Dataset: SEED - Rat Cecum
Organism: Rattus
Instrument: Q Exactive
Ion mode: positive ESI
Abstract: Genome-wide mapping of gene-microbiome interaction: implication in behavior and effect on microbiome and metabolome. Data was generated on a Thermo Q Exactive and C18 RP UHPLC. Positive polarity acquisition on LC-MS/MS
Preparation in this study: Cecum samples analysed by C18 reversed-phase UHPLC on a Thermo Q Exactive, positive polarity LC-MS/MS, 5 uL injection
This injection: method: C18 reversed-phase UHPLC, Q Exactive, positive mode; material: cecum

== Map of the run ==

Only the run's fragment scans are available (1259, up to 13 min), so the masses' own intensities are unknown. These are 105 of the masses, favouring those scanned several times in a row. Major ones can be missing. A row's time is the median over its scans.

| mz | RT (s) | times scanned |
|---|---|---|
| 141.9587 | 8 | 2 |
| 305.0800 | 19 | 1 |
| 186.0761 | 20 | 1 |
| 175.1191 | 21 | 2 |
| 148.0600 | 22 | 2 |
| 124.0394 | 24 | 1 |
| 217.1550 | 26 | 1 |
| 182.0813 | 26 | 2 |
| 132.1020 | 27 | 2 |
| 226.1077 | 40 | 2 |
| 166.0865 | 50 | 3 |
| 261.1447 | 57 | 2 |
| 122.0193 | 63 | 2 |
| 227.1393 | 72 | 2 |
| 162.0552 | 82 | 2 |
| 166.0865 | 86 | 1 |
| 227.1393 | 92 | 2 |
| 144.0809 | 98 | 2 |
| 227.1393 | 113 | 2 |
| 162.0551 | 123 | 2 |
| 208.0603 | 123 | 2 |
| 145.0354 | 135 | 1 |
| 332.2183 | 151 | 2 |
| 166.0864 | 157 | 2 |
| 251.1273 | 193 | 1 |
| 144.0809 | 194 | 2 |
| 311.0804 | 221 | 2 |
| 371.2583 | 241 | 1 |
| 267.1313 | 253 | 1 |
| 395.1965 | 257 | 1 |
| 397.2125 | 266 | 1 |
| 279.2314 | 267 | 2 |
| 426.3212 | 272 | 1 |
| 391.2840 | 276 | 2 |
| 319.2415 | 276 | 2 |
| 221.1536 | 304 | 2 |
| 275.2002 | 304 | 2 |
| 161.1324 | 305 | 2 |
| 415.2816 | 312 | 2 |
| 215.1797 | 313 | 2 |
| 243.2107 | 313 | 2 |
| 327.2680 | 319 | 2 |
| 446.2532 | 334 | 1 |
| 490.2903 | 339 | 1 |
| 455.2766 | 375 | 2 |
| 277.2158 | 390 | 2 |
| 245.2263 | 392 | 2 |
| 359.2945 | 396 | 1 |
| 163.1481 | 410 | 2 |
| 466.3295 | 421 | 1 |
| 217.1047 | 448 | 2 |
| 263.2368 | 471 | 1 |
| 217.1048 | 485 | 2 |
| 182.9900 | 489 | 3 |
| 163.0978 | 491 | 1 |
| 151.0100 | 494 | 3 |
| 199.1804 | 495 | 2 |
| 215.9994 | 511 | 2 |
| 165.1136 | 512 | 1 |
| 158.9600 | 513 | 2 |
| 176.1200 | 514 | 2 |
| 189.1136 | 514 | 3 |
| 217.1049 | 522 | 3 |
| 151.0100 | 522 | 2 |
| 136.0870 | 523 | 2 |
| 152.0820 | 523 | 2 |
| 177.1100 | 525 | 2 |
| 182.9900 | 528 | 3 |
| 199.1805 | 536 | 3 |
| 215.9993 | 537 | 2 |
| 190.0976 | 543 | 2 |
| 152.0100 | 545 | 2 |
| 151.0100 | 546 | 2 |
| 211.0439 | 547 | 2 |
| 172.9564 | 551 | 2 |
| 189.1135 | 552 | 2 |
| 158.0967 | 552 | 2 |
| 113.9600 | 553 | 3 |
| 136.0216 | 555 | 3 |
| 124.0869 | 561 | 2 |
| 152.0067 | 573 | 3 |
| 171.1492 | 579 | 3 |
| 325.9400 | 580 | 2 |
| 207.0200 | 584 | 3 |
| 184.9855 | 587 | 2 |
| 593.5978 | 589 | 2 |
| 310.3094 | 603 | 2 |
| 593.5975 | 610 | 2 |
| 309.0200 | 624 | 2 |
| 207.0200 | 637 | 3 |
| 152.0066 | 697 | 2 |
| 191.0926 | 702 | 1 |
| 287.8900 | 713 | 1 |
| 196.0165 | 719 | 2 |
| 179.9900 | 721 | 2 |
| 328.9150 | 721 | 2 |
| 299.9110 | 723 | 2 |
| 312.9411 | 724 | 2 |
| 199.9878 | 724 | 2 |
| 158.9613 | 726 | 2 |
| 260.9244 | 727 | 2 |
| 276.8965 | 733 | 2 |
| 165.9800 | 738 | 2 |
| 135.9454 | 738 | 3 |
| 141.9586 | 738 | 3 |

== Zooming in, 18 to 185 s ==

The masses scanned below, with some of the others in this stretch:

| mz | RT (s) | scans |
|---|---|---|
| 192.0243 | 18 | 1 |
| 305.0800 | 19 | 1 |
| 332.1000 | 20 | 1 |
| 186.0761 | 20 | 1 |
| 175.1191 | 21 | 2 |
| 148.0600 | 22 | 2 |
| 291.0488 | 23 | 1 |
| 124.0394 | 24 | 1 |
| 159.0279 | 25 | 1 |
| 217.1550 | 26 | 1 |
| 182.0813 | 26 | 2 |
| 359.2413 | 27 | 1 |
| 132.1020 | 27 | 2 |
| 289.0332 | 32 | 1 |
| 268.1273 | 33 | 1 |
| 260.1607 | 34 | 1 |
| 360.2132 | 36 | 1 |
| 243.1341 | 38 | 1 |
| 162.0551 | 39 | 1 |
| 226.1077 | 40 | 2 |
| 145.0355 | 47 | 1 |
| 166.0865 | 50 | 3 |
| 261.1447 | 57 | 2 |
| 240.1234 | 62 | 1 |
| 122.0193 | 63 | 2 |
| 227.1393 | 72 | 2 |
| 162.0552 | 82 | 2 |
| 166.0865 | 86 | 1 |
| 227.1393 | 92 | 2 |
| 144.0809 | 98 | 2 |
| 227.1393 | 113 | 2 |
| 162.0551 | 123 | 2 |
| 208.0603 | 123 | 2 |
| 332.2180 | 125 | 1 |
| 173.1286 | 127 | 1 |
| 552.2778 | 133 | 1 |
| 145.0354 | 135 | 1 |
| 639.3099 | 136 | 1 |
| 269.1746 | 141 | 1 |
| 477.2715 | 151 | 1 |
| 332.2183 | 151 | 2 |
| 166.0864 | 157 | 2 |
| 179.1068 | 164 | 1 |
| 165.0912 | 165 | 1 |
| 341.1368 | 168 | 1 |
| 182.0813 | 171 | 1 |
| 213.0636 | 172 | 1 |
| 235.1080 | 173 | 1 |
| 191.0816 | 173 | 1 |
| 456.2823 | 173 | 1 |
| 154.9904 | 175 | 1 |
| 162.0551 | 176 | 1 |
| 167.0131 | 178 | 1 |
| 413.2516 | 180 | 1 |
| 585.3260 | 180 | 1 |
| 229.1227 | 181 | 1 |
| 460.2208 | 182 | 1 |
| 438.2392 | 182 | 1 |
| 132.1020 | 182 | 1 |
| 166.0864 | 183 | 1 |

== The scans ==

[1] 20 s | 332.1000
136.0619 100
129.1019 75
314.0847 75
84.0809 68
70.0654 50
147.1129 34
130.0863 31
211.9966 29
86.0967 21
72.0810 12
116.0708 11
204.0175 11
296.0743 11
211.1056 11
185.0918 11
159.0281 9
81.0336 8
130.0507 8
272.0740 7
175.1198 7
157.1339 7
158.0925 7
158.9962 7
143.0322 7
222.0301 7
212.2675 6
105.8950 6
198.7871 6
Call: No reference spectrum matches. No formula scored well. Low-mass fragments fit 158.0925 C6H12N3O2+, 157.1339 C8H17N2O+, 147.1129 C6H15N2O2+, 136.0619 C5H6N5+, 130.0863 C6H12NO2+, 116.0708 C5H10NO2+, 86.0967 C5H12N+, 84.0809 C5H10N+, 81.0336 C5H5O+, 72.0810 C4H10N+, 70.0654 C4H8N+.

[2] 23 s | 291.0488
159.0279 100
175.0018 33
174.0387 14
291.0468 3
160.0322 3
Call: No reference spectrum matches. Tentative formulas, best first: C8H12N4O6P+, score 0.25.

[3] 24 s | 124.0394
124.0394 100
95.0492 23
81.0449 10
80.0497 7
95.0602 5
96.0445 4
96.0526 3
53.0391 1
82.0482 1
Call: Composition C6H6NO2+; not identified further.

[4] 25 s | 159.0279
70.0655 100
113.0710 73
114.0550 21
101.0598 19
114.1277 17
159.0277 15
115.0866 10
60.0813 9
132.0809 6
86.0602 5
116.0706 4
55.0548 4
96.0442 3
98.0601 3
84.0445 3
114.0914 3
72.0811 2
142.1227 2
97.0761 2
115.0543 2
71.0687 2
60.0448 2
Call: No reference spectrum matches. No formula scored well.

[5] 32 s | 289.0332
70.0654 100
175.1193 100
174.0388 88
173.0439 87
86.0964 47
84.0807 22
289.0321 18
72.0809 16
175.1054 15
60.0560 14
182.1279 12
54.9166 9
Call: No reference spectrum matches. No formula scored well. Low-mass fragments fit 86.0964 C5H12N+, 84.0807 C5H10N+, 72.0809 C4H10N+, 70.0654 C4H8N+.

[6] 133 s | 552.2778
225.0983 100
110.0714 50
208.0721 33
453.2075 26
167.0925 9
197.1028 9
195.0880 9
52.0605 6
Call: Ion formula probably C24H38N7O8+. Class: Polypeptides.
Peak formulas, by exact mass: 110.0714 C5H8N3+; 167.0925 C7H11N4O+; 195.0880 C8H11N4O2+; 208.0721 C9H10N3O3+; 225.0983 C9H13N4O3+; 453.2075 C19H29N6O7+ loss of C5H9NO

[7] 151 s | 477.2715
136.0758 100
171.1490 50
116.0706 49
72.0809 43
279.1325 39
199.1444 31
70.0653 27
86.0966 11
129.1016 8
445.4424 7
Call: Likely formula C24H36N4O6 ([M+H]+, ion C24H37N4O6+). Class: Polypeptides.
Peak formulas, by exact mass: 70.0653 C4H8N+; 72.0809 C4H10N+; 86.0966 C5H12N+; 116.0706 C5H10NO2+; 129.1016 C6H13N2O+; 136.0758 C8H10NO+; 171.1490 C9H19N2O+; 199.1444 C10H19N2O2+
Possible structures for C24H36N4O6 [M+H]+ (probability): CC(C)C(N)C(=O)NC(C(=O)NC(Cc1ccc(O)cc1)C(=O)N1CCCC1C(=O)O)C(C)C (in silico) (0.19); none of these (0.81)

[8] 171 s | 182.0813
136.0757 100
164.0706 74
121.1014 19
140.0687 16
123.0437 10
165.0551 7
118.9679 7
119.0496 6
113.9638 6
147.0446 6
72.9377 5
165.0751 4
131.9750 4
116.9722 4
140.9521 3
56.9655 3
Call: Likely formula C9H11NO3 ([M+H]+, ion C9H12NO3+).
Peak formulas, by exact mass: 119.0496 C8H7O+ loss of CH5NO2; 123.0437 C7H7O2+ loss of C2H5NO; 136.0757 C8H10NO+ loss of CH2O2; 147.0446 C9H7O2+ loss of H2O + NH3; 164.0706 C9H10NO2+ loss of H2O; 165.0551 C9H9O3+ loss of NH3
Possible structures for C9H11NO3 [M+H]+ (probability): Tyrosine, NC(Cc1ccc(O)cc1)C(=O)O (0.13); none of these (0.87)

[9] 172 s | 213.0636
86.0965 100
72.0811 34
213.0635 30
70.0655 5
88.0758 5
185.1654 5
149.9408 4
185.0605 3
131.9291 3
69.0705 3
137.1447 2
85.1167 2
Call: Ion formula probably C10H10N2NaO2+. Another ion of the same compound would help confirm this. Much of the strong signal is not assigned to this ion.

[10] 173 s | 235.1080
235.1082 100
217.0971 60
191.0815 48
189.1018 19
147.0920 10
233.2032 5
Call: Likely formula C12H14N2O3 ([M+H]+, ion C12H15N2O3+). A better scan would help confirm this.
Peak formulas, by exact mass: 147.0920 C9H11N2+ loss of C3H4O3; 189.1018 C11H13N2O+ loss of CH2O2; 191.0815 C10H11N2O2+ loss of C2H4O; 217.0971 C12H13N2O2+ loss of H2O; 235.1082 precursor
Possible structures for C12H14N2O3 [M+H]+ (probability): 4-(2-hydroxyethyl)-6,7-dimethyl-1H-quinoxaline-2,3-dione, Cc1cc2[nH]c(=O)c(=O)n(CCO)c2cc1C (0.18); none of these (0.82)

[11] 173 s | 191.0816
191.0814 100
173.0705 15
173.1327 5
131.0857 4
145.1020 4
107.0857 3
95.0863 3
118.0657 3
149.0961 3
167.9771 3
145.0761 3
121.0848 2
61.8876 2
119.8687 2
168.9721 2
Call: Ion formula probably C10H11N2O2+.
Peak formulas, by exact mass: 95.0863 C7H11+ loss of C3N2O2; 107.0857 C8H11+ loss of C2N2O2; 118.0657 C8H8N+ loss of C2H3NO2; 145.0761 C9H9N2+ loss of CH2O2; 173.0705 C10H9N2O+ loss of H2O; 191.0814 precursor
Possible structures for C10H10N2O2 [M+H]+ (probability): Procodazole, O=C(O)CCc1nc2ccccc2[nH]1 (0.22); 6,7-dimethyl-1,4-dihydroquinoxaline-2,3-dione, Cc1cc2[nH]c(=O)c(=O)[nH]c2cc1C (0.03); none of these (0.75)

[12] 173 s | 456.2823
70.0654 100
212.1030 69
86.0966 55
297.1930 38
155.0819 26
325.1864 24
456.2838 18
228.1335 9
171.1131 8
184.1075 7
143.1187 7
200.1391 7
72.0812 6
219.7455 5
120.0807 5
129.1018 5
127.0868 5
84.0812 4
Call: Likely formula C21H37N5O6 ([M+H]+, ion C21H38N5O6+). Class: Polypeptides.
Peak formulas, by exact mass: 70.0654 C4H8N+; 72.0812 C4H10N+; 84.0812 C5H10N+; 86.0966 C5H12N+; 120.0807 C8H10N+; 127.0868 C6H11N2O+; 129.1018 C6H13N2O+; 143.1187 C7H15N2O+; 155.0819 C7H11N2O2+; 171.1131 C8H15N2O2+; 184.1075 C8H14N3O2+; 200.1391 C9H18N3O2+; 212.1030 C9H14N3O3+; 228.1335 C10H18N3O3+; 297.1930 C14H25N4O3+; 325.1864 C15H25N4O4+; 456.2838 precursor

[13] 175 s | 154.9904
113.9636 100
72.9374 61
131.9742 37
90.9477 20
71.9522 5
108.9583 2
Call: Reads as inorganic or metal-containing ion.

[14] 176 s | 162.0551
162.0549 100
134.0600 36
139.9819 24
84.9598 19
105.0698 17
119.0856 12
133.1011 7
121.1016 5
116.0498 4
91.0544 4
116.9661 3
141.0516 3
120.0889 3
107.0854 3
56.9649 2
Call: Composition C9H8NO2+; not identified further. A better scan would help confirm this.

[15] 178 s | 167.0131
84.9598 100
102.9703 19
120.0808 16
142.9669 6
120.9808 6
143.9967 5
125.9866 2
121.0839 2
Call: Likely calcium adduct ion: CaC5H7N2O2+.

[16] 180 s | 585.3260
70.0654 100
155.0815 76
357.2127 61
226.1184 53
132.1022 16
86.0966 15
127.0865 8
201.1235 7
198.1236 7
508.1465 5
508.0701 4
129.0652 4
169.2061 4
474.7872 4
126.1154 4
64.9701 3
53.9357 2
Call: Likely formula C26H44N6O9 ([M+H]+, ion C26H45N6O9+). Class: Polypeptides.
Peak formulas, by exact mass: 70.0654 C4H8N+; 86.0966 C5H12N+; 127.0865 C6H11N2O+; 129.0652 C5H9N2O2+; 132.1022 C6H14NO2+; 155.0815 C7H11N2O2+; 198.1236 C9H16N3O2+; 201.1235 C9H17N2O3+; 226.1184 C10H16N3O3+

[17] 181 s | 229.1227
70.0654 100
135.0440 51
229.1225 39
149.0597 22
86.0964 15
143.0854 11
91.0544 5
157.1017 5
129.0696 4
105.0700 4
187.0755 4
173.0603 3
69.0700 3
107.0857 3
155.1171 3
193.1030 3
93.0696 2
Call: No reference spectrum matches. No formula scored well. Low-mass fragments fit 143.0854 C11H11+, 91.0544 C7H7+, 86.0964 C5H12N+, 70.0654 C4H8N+.

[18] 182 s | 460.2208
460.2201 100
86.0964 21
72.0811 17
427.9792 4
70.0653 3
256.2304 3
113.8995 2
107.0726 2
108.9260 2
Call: Ion formula probably C25H31N3NaO4+. A better scan would help confirm this.
Peak formulas, by exact mass: 70.0653 C4H8N+; 72.0811 C4H10N+; 86.0964 C5H12N+; 107.0726 C7H9N+•; 460.2201 precursor
Possible structures for C25H31N3O4 [M+Na]+ (probability): Dicoumaroyl Spermidine, O=C(C=Cc1ccc(O)cc1)NCCCCNCCCNC(=O)C=Cc1ccc(O)cc1 (0.10); O=C1CC(c2ccc(O)cc2)NCCCN(C(=O)C=Cc2ccc(O)cc2)CCCCN1 (0.09); Lunarine, O=C1CCC23C=CC(=O)NCCCCNCCCNC(=O)C=Cc4ccc(c2c4)OC3C1 (0.06); none of these (0.75)

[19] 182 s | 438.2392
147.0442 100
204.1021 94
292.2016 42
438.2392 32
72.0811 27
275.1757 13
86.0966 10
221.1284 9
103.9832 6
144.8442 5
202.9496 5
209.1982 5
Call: C25H31N3O4, [M+H]+: Dicoumaroyl Spermidine or an isomer (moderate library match). O=C(C=Cc1ccc(O)cc1)NCCCCNCCCNC(=O)C=Cc1ccc(O)cc1. Compound class: Benzenoids / Benzene and substituted derivatives.
Peak formulas, by exact mass: 72.0811 C4H10N+; 147.0442 C9H7O2+; 204.1021 C12H14NO2+; 221.1284 C12H17N2O2+; 275.1757 C16H23N2O2+; 292.2016 C16H26N3O2+; 438.2392 precursor

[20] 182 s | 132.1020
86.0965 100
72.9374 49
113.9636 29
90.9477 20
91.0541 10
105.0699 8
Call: Likely formula C6H13NO2 ([M+H]+, ion C6H14NO2+).

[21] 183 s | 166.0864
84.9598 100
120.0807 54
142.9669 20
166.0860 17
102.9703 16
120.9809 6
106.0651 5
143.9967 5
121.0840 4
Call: Composition C9H12NO2+; not identified further. Much of the strong signal is not assigned to this ion.

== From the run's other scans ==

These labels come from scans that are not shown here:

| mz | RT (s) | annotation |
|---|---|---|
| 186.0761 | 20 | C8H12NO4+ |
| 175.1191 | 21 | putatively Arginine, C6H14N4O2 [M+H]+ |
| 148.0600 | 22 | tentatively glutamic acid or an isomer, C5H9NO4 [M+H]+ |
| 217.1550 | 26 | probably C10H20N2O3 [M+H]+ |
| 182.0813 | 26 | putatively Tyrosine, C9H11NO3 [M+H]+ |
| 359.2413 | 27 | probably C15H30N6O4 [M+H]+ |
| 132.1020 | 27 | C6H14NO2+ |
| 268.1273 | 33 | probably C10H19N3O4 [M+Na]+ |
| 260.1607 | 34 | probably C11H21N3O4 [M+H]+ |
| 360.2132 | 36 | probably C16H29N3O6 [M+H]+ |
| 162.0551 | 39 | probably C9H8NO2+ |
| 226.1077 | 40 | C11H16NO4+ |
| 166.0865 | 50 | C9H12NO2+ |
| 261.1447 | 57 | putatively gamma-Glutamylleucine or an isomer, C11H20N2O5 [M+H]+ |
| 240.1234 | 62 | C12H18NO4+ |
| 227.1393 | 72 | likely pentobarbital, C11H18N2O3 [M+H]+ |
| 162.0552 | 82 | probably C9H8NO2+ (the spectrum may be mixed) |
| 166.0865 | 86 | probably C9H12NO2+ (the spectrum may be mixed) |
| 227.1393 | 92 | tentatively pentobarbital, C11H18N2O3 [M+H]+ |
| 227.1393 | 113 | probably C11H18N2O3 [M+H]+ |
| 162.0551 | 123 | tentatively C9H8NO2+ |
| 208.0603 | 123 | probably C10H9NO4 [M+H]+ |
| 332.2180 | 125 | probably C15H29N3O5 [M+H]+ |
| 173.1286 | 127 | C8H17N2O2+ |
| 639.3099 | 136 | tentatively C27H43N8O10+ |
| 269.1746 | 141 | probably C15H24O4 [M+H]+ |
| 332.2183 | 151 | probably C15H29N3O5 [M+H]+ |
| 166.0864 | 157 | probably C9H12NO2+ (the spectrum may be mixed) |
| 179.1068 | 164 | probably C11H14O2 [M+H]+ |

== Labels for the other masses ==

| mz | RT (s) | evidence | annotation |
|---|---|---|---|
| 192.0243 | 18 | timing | probably [M+2Na-H]+ of the molecule that gives 148.0600 (tentatively glutamic acid or an isomer) |
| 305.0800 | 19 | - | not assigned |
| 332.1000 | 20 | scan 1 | not assigned |
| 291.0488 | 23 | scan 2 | not assigned |
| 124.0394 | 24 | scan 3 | probably C6H6NO2+ |
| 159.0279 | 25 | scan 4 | not assigned |
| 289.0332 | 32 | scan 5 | not assigned |
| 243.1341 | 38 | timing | probably [M+H-NH3]+ of the molecule that gives 260.1607 (C11H21N3O4) |
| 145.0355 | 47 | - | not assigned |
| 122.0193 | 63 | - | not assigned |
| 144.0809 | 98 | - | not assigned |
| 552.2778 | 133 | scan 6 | tentatively C24H38N7O8+ |
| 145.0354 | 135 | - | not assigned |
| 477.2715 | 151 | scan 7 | probably C24H36N4O6 [M+H]+ |
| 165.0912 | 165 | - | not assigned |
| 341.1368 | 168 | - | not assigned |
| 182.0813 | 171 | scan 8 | probably C9H11NO3 [M+H]+ |
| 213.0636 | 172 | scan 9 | tentatively C10H10N2NaO2+ (the spectrum may be mixed) |
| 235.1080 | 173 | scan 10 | probably C12H14N2O3 [M+H]+ |
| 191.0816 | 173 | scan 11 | tentatively C10H11N2O2+ |
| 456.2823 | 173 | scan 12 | probably C21H37N5O6 [M+H]+ |
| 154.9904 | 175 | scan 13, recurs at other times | probably an inorganic or metal-containing ion (perhaps background, or a peak's tail) |
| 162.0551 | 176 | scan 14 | probably C9H8NO2+ |
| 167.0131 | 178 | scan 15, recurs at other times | probably a calcium adduct ion (perhaps background, or a peak's tail) |
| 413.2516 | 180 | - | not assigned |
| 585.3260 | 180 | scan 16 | probably C26H44N6O9 [M+H]+ |
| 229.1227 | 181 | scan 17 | not assigned |
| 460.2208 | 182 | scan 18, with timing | probably [M+Na]+ of the molecule that gives 438.2392 (tentatively Dicoumaroyl Spermidine or an isomer) |
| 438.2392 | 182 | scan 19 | tentatively Dicoumaroyl Spermidine or an isomer, C25H31N3O4 [M+H]+ |
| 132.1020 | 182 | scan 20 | probably C6H13NO2 [M+H]+ |
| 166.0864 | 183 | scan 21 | probably C9H12NO2+ (the spectrum may be mixed) |

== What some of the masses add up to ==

- At 22 s, 2 masses probably come from one molecule, tentatively glutamic acid or an isomer (C5H9NO4): 148.0600 [M+H]+ and 192.0243 [M+2Na-H]+.
- At 34 s, 2 masses probably come from one molecule, C11H21N3O4: 260.1607 [M+H]+ and 243.1341 [M+H-NH3]+.
- At 182 s, 2 masses probably come from one molecule, tentatively Dicoumaroyl Spermidine or an isomer (C25H31N3O4): 438.2392 [M+H]+ and 460.2208 [M+Na]+.